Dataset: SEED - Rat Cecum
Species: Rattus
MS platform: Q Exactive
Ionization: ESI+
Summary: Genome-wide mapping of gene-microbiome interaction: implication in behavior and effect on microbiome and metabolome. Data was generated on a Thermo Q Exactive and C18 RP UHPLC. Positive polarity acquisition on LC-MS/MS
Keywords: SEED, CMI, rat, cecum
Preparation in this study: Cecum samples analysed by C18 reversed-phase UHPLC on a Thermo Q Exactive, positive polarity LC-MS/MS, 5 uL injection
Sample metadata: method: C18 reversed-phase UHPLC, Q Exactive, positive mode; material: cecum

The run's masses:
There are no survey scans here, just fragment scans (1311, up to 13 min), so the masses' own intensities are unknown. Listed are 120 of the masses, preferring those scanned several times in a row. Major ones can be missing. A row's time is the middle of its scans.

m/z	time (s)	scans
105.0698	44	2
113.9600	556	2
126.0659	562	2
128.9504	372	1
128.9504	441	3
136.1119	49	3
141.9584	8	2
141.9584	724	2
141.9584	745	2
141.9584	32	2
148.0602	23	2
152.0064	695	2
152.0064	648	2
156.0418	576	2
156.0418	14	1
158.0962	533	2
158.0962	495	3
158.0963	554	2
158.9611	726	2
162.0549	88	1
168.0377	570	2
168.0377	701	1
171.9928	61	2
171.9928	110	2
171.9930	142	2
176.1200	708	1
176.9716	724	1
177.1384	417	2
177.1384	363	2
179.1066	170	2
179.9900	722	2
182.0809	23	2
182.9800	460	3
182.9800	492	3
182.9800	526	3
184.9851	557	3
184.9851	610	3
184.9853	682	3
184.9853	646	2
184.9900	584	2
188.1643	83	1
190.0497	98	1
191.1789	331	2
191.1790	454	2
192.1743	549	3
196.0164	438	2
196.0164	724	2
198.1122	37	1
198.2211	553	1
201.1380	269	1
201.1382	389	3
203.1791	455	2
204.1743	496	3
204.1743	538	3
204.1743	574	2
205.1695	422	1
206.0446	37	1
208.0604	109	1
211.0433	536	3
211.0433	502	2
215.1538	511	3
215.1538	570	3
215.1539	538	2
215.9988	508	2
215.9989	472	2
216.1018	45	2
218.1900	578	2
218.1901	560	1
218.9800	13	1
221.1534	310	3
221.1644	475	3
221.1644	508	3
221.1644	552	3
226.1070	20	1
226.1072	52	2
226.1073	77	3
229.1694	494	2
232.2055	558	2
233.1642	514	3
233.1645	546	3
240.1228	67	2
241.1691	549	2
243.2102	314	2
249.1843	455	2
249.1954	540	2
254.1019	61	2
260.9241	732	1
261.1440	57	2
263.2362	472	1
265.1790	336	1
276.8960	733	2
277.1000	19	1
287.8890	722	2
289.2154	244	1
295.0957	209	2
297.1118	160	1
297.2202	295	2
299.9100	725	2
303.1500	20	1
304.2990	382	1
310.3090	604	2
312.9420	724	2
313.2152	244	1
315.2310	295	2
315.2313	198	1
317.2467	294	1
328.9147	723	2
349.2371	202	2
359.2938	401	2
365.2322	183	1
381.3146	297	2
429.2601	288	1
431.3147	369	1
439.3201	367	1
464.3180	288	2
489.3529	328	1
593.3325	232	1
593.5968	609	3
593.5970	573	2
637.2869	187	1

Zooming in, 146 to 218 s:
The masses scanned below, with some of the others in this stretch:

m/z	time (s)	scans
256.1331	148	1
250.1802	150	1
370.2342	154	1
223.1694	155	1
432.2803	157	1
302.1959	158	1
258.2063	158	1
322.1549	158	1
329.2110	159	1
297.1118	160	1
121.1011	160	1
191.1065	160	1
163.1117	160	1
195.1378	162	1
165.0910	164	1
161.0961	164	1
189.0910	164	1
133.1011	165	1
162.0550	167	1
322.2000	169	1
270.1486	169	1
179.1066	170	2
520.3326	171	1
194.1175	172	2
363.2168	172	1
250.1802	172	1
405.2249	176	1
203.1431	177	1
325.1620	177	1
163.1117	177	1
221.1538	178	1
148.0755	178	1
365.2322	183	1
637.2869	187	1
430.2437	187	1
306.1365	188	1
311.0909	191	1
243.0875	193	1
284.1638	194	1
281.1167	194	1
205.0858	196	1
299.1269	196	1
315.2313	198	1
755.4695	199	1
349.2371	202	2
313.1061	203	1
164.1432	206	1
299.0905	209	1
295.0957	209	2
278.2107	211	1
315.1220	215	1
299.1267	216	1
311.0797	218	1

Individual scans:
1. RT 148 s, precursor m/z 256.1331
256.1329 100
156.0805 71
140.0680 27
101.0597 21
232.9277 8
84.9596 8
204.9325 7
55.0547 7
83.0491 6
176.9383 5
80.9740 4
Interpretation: Likely formula C16H18NO2 ([M]+, ion C16H18NO2+).
Peak formulas, by exact mass: m/z 256.1329 precursor; m/z 156.0805 C11H10N+ (loss of C5H8O2); m/z 101.0597 C5H9O2+ (loss of C11H9N); m/z 83.0491 C5H7O+ (loss of C11H11NO); m/z 55.0547 C4H7+
Possible structures for C16H18NO2 [M]+ (probability): O=C(O)CCCC[n+]1ccc(-c2ccccc2)cc1 (in silico), p=18%; O=C(O)CCCC[n+]1cccc(-c2ccccc2)c1 (in silico), p=3%; other, p=79%

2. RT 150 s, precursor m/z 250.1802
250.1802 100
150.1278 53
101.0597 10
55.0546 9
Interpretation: Ion formula C15H24NO2+; adduct and structure open.
Peak formulas, by exact mass: m/z 250.1802 precursor; m/z 150.1278 C10H16N+ (loss of C5H8O2); m/z 101.0597 C5H9O2+ (loss of C10H15N); m/z 55.0546 C4H7+ (loss of C11H17NO2)

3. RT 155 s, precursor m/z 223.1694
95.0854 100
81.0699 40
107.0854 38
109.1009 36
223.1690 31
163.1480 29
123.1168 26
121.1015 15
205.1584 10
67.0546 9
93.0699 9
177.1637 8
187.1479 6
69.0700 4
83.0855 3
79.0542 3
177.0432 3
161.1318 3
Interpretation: Ion formula C14H23O2+; adduct and structure open.
Peak formulas, by exact mass: m/z 223.1690 precursor; m/z 205.1584 C14H21O+ (loss of H2O); m/z 187.1479 C14H19+ (loss of 2 H2O); m/z 177.1637 C13H21+ (loss of CH2O2); m/z 163.1480 C12H19+ (loss of C2H4O2); m/z 123.1168 C9H15+ (loss of C5H8O2); m/z 121.1015 C9H13+ (loss of C5H10O2); m/z 109.1009 C8H13+ (loss of C6H10O2); m/z 107.0854 C8H11+ (loss of C6H12O2); m/z 95.0854 C7H11+ (loss of C7H12O2); m/z 93.0699 C7H9+ (loss of C7H14O2); m/z 81.0699 C6H9+ (loss of C8H14O2); m/z 67.0546 C5H7+ (loss of C9H16O2)

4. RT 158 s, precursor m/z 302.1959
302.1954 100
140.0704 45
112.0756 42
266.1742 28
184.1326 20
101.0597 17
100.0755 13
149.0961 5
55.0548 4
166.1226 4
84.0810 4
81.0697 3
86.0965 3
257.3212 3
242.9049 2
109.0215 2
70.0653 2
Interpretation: Likely formula C15H27NO5 ([M+H]+, ion C15H28NO5+).
Peak formulas, by exact mass: m/z 302.1954 precursor; m/z 266.1742 C15H24NO3+ (loss of 2 H2O); m/z 184.1326 C10H18NO2+ (loss of C5H10O3); m/z 166.1226 C10H16NO+ (loss of C5H12O4); m/z 149.0961 C10H13O+; m/z 140.0704 C7H10NO2+ (loss of C8H18O3); m/z 112.0756 C6H10NO+ (loss of C9H18O4); m/z 101.0597 C5H9O2+; m/z 100.0755 C5H10NO+; m/z 86.0965 C5H12N+; m/z 84.0810 C5H10N+; m/z 81.0697 C6H9+; m/z 70.0653 C4H8N+; m/z 55.0548 C4H7+

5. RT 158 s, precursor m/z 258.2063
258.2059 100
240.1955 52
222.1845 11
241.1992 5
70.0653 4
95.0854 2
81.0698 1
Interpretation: Likely formula C14H27NO3 ([M+H]+, ion C14H28NO3+).
Peak formulas, by exact mass: m/z 258.2059 precursor; m/z 240.1955 C14H26NO2+ (loss of H2O); m/z 222.1845 C14H24NO+ (loss of 2 H2O); m/z 70.0653 C4H8N+ (loss of C10H20O3)
Possible structures for C14H27NO3 [M+H]+ (probability): CC1NC(CCCCCCCC(=O)O)CCC1O, p=21%; other, p=79%

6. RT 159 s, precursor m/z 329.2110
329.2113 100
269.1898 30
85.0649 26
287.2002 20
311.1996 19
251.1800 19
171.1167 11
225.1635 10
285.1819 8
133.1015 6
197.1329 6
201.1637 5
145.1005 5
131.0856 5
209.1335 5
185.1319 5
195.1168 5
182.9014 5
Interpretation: Ion formula C21H29O3+; adduct and structure open.
Peak formulas, by exact mass: m/z 329.2113 precursor; m/z 311.1996 C21H27O2+ (loss of H2O); m/z 287.2002 C19H27O2+ (loss of C2H2O); m/z 269.1898 C19H25O+ (loss of C2H4O2); m/z 225.1635 C17H21+ (loss of C4H8O3); m/z 201.1637 C15H21+ (loss of C6H8O3); m/z 197.1329 C15H17+ (loss of C6H12O3); m/z 195.1168 C15H15+ (loss of C6H14O3); m/z 185.1319 C14H17+ (loss of C7H12O3); m/z 171.1167 C13H15+ (loss of C8H14O3); m/z 145.1005 C11H13+ (loss of C10H16O3); m/z 133.1015 C10H13+ (loss of C11H16O3); m/z 131.0856 C10H11+ (loss of C11H18O3); m/z 85.0649 C5H9O+

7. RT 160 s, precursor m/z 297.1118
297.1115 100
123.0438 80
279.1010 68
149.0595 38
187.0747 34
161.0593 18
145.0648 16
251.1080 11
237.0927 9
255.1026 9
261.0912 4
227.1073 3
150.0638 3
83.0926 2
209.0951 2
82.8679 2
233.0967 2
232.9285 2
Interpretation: Ion formula C18H17O4+; adduct and structure open.
Peak formulas, by exact mass: m/z 297.1115 precursor; m/z 279.1010 C18H15O3+ (loss of H2O); m/z 261.0912 C18H13O2+ (loss of 2 H2O); m/z 187.0747 C12H11O2+ (loss of C6H6O2); m/z 161.0593 C10H9O2+ (loss of C8H8O2); m/z 149.0595 C9H9O2+ (loss of C9H8O2); m/z 145.0648 C10H9O+ (loss of C8H8O3); m/z 123.0438 C7H7O2+ (loss of C11H10O2)

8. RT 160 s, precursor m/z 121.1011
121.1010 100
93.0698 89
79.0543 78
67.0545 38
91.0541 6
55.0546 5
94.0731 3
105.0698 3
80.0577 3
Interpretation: Ion formula C9H13+; adduct and structure open.
Peak formulas, by exact mass: m/z 121.1010 precursor; m/z 93.0698 C7H9+ (loss of C2H4); m/z 91.0541 C7H7+ (loss of C2H6); m/z 79.0543 C6H7+ (loss of C3H6); m/z 67.0545 C5H7+ (loss of C4H6); m/z 55.0546 C4H7+ (loss of C5H6)

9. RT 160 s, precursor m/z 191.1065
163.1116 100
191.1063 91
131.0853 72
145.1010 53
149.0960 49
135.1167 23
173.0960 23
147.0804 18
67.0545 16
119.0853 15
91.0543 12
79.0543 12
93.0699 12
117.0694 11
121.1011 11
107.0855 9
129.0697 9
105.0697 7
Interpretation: Ion formula C12H15O2+; adduct and structure open.
Peak formulas, by exact mass: m/z 191.1063 precursor; m/z 173.0960 C12H13O+ (loss of H2O); m/z 163.1116 C11H15O+ (loss of CO); m/z 149.0960 C10H13O+ (loss of C2H2O); m/z 147.0804 C10H11O+ (loss of C2H4O); m/z 145.1010 C11H13+ (loss of CH2O2); m/z 135.1167 C10H15+ (loss of C2O2); m/z 131.0853 C10H11+ (loss of C2H4O2); m/z 129.0697 C10H9+ (loss of C2H6O2); m/z 121.1011 C9H13+ (loss of C3H2O2); m/z 119.0853 C9H11+ (loss of C3H4O2); m/z 117.0694 C9H9+ (loss of C3H6O2); m/z 107.0855 C8H11+ (loss of C4H4O2); m/z 105.0697 C8H9+ (loss of C4H6O2); m/z 93.0699 C7H9+ (loss of C5H6O2); m/z 91.0543 C7H7+ (loss of C5H8O2); m/z 79.0543 C6H7+ (loss of C6H8O2); m/z 67.0545 C5H7+ (loss of C7H8O2)

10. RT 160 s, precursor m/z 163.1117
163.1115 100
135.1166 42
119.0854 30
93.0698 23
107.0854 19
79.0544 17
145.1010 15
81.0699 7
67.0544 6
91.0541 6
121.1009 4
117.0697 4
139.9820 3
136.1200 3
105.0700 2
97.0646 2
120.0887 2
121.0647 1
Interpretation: Ion formula C11H15O+; adduct and structure open.
Peak formulas, by exact mass: m/z 163.1115 precursor; m/z 145.1010 C11H13+ (loss of H2O); m/z 135.1166 C10H15+ (loss of CO); m/z 121.1009 C9H13+ (loss of C2H2O); m/z 119.0854 C9H11+ (loss of C2H4O); m/z 117.0697 C9H9+ (loss of C2H6O); m/z 107.0854 C8H11+ (loss of C3H4O); m/z 105.0700 C8H9+ (loss of C3H6O); m/z 97.0646 C6H9O+ (loss of C5H6); m/z 93.0698 C7H9+ (loss of C4H6O); m/z 91.0541 C7H7+ (loss of C4H8O); m/z 81.0699 C6H9+ (loss of C5H6O); m/z 79.0544 C6H7+ (loss of C5H8O); m/z 67.0544 C5H7+ (loss of C6H8O)

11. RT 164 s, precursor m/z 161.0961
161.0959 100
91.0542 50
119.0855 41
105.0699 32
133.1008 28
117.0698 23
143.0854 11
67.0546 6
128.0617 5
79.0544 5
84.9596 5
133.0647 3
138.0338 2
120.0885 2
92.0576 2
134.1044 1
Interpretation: Ion formula C11H13O+; adduct and structure open.
Peak formulas, by exact mass: m/z 161.0959 precursor; m/z 143.0854 C11H11+ (loss of H2O); m/z 133.1008 C10H13+ (loss of CO); m/z 133.0647 C9H9O+ (loss of C2H4); m/z 128.0617 C10H8+•; m/z 119.0855 C9H11+ (loss of C2H2O); m/z 117.0698 C9H9+ (loss of C2H4O); m/z 105.0699 C8H9+ (loss of C3H4O); m/z 91.0542 C7H7+ (loss of C4H6O); m/z 79.0544 C6H7+ (loss of C5H6O); m/z 67.0546 C5H7+ (loss of C6H6O)

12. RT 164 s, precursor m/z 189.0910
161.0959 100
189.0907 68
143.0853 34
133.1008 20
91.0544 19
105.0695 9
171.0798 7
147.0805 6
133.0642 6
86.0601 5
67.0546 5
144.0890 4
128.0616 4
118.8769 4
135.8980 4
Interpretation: Ion formula C12H13O2+; adduct and structure open.
Peak formulas, by exact mass: m/z 189.0907 precursor; m/z 171.0798 C12H11O+ (loss of H2O); m/z 161.0959 C11H13O+ (loss of CO); m/z 147.0805 C10H11O+ (loss of C2H2O); m/z 143.0853 C11H11+ (loss of CH2O2); m/z 133.1008 C10H13+ (loss of C2O2); m/z 133.0642 C9H9O+ (loss of C3H4O); m/z 105.0695 C8H9+ (loss of C4H4O2); m/z 91.0544 C7H7+ (loss of C5H6O2); m/z 67.0546 C5H7+ (loss of C7H6O2)

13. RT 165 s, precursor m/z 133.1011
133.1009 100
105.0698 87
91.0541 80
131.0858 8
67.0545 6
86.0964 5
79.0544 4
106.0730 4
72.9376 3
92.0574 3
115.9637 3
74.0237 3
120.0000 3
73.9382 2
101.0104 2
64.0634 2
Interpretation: Ion formula C10H13+; adduct and structure open.
Peak formulas, by exact mass: m/z 133.1009 precursor; m/z 105.0698 C8H9+ (loss of C2H4); m/z 91.0541 C7H7+ (loss of C3H6); m/z 79.0544 C6H7+ (loss of C4H6); m/z 67.0545 C5H7+ (loss of C5H6)

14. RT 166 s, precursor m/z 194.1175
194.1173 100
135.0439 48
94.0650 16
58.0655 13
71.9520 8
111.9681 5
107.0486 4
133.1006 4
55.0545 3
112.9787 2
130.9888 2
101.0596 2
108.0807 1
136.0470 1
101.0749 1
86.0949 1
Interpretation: Ion formula C11H16NO2+; adduct and structure open.
Peak formulas, by exact mass: m/z 194.1173 precursor; m/z 135.0439 C8H7O2+ (loss of C3H9N); m/z 133.1006 C10H13+ (loss of CH3NO2); m/z 107.0486 C7H7O+ (loss of C4H9NO); m/z 94.0650 C6H8N+ (loss of C5H8O2); m/z 58.0655 C3H8N+ (loss of C8H8O2); m/z 55.0545 C4H7+ (loss of C7H9NO2)
Possible structures for C11H16NO2 [M]+ (probability): (4-carboxyphenyl)methyl-trimethylazanium, C[N+](C)(C)Cc1ccc(C(=O)O)cc1, p=18%; (3-carboxyphenyl)methyl-trimethylazanium, C[N+](C)(C)Cc1cccc(C(=O)O)c1, p=4%; other, p=78%

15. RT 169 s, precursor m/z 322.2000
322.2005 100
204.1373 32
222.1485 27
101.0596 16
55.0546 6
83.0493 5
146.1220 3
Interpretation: Ion formula C18H28NO4+; adduct and structure open.
Peak formulas, by exact mass: m/z 322.2005 precursor; m/z 222.1485 C13H20NO2+ (loss of C5H8O2); m/z 204.1373 C13H18NO+ (loss of C5H10O3); m/z 101.0596 C5H9O2+; m/z 83.0493 C5H7O+; m/z 55.0546 C4H7+

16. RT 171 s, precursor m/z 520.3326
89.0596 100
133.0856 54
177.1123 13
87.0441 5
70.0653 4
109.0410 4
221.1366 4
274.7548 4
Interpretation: [M+NH4]+, C22H46O12, O(CCOCCO)CCOCCOCCOCCOCCOCCOCCOCCOCCO, undecaethylene glycol [level 2] No standard was run, so an isomer is possible.
Peak formulas, by exact mass: m/z 177.1123 C8H17O4+; m/z 133.0856 C6H13O3+; m/z 89.0596 C4H9O2+; m/z 87.0441 C4H7O2+

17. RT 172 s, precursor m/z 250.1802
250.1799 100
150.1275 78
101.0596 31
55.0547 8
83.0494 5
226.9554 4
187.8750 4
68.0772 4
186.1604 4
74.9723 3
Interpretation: Ion formula C15H24NO2+; adduct and structure open.
Peak formulas, by exact mass: m/z 250.1799 precursor; m/z 150.1275 C10H16N+ (loss of C5H8O2); m/z 101.0596 C5H9O2+ (loss of C10H15N); m/z 83.0494 C5H7O+ (loss of C10H17NO); m/z 55.0547 C4H7+ (loss of C11H17NO2)

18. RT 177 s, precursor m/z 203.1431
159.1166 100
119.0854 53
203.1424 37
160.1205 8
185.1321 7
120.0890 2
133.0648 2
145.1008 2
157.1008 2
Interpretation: Ion formula C14H19O+; adduct and structure open.
Peak formulas, by exact mass: m/z 203.1424 precursor; m/z 185.1321 C14H17+ (loss of H2O); m/z 159.1166 C12H15+ (loss of C2H4O); m/z 119.0854 C9H11+ (loss of C5H8O)

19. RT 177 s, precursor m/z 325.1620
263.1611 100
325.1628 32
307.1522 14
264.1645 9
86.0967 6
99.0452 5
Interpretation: Likely formula C15H26O6 ([M+Na]+, ion C15H26NaO6+).
Peak formulas, by exact mass: m/z 325.1628 precursor; m/z 263.1611 C14H24NaO3+ (loss of CH2O3)

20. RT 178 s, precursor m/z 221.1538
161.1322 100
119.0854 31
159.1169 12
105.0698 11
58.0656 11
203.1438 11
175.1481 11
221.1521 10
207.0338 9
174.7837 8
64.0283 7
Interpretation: Ion formula C14H21O2+; adduct and structure open.
Peak formulas, by exact mass: m/z 221.1521 precursor; m/z 175.1481 C13H19+ (loss of CH2O2); m/z 161.1322 C12H17+ (loss of C2H4O2); m/z 159.1169 C12H15+ (loss of C2H6O2); m/z 119.0854 C9H11+ (loss of C5H10O2); m/z 105.0698 C8H9+ (loss of C6H12O2)
Possible structures for C14H20O2 [M+H]+ (probability): methyl 2-[4-(2-methylpropyl)phenyl]propanoate, COC(=O)C(C)c1ccc(CC(C)C)cc1, p=6%; C=C1CCCC2(C)CC3OC(=O)CC3CC12, p=4%; other, p=90%

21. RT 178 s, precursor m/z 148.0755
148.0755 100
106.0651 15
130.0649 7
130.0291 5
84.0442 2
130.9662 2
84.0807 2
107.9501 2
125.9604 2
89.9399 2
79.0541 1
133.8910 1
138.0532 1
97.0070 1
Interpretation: Ion formula C9H10NO+; adduct and structure open.
Peak formulas, by exact mass: m/z 148.0755 precursor; m/z 130.0649 C9H8N+ (loss of H2O); m/z 106.0651 C7H8N+ (loss of C2H2O); m/z 84.0442 C4H6NO+ (loss of C5H4); m/z 79.0541 C6H7+ (loss of C3H3NO)
Possible structures for C9H9NO [M+H]+ (probability): O=C1CCc2ccccc2N1, p=38%; 2,3-dihydro-1H-quinolin-4-one, O=C1CCNc2ccccc21, p=5%; other, p=57%

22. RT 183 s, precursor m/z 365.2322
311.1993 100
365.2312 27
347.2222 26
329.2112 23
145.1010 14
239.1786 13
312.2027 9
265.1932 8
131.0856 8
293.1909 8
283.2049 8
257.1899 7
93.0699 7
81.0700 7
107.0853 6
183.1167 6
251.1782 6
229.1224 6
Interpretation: Likely formula C21H32O5 ([M+H]+, ion C21H33O5+).
Peak formulas, by exact mass: m/z 365.2312 precursor; m/z 347.2222 C21H31O4+ (loss of H2O); m/z 329.2112 C21H29O3+ (loss of 2 H2O); m/z 311.1993 C21H27O2+ (loss of 3 H2O); m/z 283.2049 C20H27O+; m/z 257.1899 C18H25O+ (loss of C3H8O4); m/z 251.1782 C19H23+; m/z 239.1786 C18H23+; m/z 183.1167 C14H15+; m/z 145.1010 C11H13+; m/z 131.0856 C10H11+; m/z 107.0853 C8H11+; m/z 93.0699 C7H9+; m/z 81.0700 C6H9+
Possible structures for C21H32O5 [M+H]+ (probability): 3a,11b,21-Trihydroxy-20-oxo-5b-pregnan-18-al, CC12CCC(O)CC1CCC1C2C(O)CC2(C=O)C(C(=O)CO)CCC12, p=27%; Tetrahydrocortisone, CC12CCC(O)CC1CCC1C2C(=O)CC2(C)C1CCC2(O)C(=O)CO, p=16%; Tetrahydroaldosterone, CC12CCC(O)CC1CCC1C2C2CC3(C(O)O2)C(C(=O)CO)CCC13, p=5%; other, p=52%

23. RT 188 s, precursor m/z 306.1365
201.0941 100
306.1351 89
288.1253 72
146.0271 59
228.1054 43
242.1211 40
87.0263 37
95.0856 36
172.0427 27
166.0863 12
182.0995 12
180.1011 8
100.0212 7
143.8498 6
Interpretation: Likely formula C13H23NO5S ([M+H]+, ion C13H24NO5S+).
Peak formulas, by exact mass: m/z 306.1351 precursor; m/z 288.1253 C13H22NO4S+ (loss of H2O); m/z 242.1211 C12H20NO2S+ (loss of CH2O2 + H2O); m/z 228.1054 C11H18NO2S+ (loss of C2H6O3); m/z 201.0941 C10H17O2S+ (loss of C3H7NO3); m/z 182.0995 C10H16NS+ (loss of C3H8O5); m/z 180.1011 C10H14NO2+; m/z 172.0427 C7H10NO2S+ (loss of C6H14O3); m/z 166.0863 C9H12NO2+; m/z 146.0271 C5H8NO2S+ (loss of C8H16O3); m/z 100.0212 C4H6NS+; m/z 95.0856 C7H11+; m/z 87.0263 C4H7S+

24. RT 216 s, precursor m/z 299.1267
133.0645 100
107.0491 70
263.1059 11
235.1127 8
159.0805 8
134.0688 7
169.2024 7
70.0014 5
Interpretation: Neutral formula C18H18O4 ([M+H]+); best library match Enterolactone, SMILES O=C1OCC(Cc2cccc(O)c2)C1Cc1cccc(O)c1.
Peak formulas, by exact mass: m/z 263.1059 C18H15O2+ (loss of 2 H2O); m/z 159.0805 C11H11O+ (loss of C7H8O3); m/z 133.0645 C9H9O+ (loss of C9H10O3); m/z 107.0491 C7H7O+ (loss of C11H12O3)

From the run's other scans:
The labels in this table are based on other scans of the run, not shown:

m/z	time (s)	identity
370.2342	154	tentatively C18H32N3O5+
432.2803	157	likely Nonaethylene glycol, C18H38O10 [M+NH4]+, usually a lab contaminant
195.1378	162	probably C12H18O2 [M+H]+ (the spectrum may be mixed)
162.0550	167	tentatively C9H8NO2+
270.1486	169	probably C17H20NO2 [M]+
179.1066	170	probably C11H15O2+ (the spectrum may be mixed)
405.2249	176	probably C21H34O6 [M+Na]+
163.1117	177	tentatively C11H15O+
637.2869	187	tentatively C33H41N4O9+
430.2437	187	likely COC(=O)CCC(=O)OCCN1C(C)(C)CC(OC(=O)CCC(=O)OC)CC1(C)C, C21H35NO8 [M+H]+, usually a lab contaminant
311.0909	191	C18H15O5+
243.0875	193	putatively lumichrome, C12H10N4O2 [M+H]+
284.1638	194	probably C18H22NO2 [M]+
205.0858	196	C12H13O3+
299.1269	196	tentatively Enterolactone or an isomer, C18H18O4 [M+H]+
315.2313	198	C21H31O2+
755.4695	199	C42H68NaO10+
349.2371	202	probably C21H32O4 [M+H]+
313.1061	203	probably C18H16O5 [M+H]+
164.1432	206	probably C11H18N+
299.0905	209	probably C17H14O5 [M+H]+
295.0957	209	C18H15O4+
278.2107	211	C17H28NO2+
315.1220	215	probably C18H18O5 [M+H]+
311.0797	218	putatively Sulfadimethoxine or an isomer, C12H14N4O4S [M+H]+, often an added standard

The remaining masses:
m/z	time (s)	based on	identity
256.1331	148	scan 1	probably C16H18NO2 [M]+
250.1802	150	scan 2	C15H24NO2+
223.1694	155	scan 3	C14H23O2+
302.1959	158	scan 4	probably C15H27NO5 [M+H]+
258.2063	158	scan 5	probably C14H27NO3 [M+H]+
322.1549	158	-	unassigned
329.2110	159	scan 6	C21H29O3+
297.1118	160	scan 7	C18H17O4+
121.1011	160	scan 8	C9H13+
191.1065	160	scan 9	C12H15O2+
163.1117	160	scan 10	C11H15O+
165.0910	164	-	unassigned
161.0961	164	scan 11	C11H13O+
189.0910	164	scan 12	C12H13O2+
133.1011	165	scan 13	C10H13+
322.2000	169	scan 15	C18H28NO4+
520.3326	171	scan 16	putatively undecaethylene glycol, C22H46O12 [M+NH4]+, usually a lab contaminant
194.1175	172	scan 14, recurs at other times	C11H16NO2+ (perhaps background, or a peak's tail)
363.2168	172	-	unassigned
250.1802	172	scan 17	C15H24NO2+
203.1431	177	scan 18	C14H19O+
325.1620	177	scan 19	probably C15H26O6 [M+Na]+
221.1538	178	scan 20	C14H21O2+
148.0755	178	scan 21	C9H10NO+
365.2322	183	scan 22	probably C21H32O5 [M+H]+
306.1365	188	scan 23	probably C13H23NO5S [M+H]+
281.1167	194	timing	probably [M+H-H2O]+ of the molecule that gives 299.1269 (tentatively Enterolactone or an isomer)
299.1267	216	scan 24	putatively Enterolactone, C18H18O4 [M+H]+

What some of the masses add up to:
- At 196 s, 2 masses probably come from one molecule, tentatively Enterolactone or an isomer (C18H18O4): 299.1269 [M+H]+ and 281.1167 [M+H-H2O]+.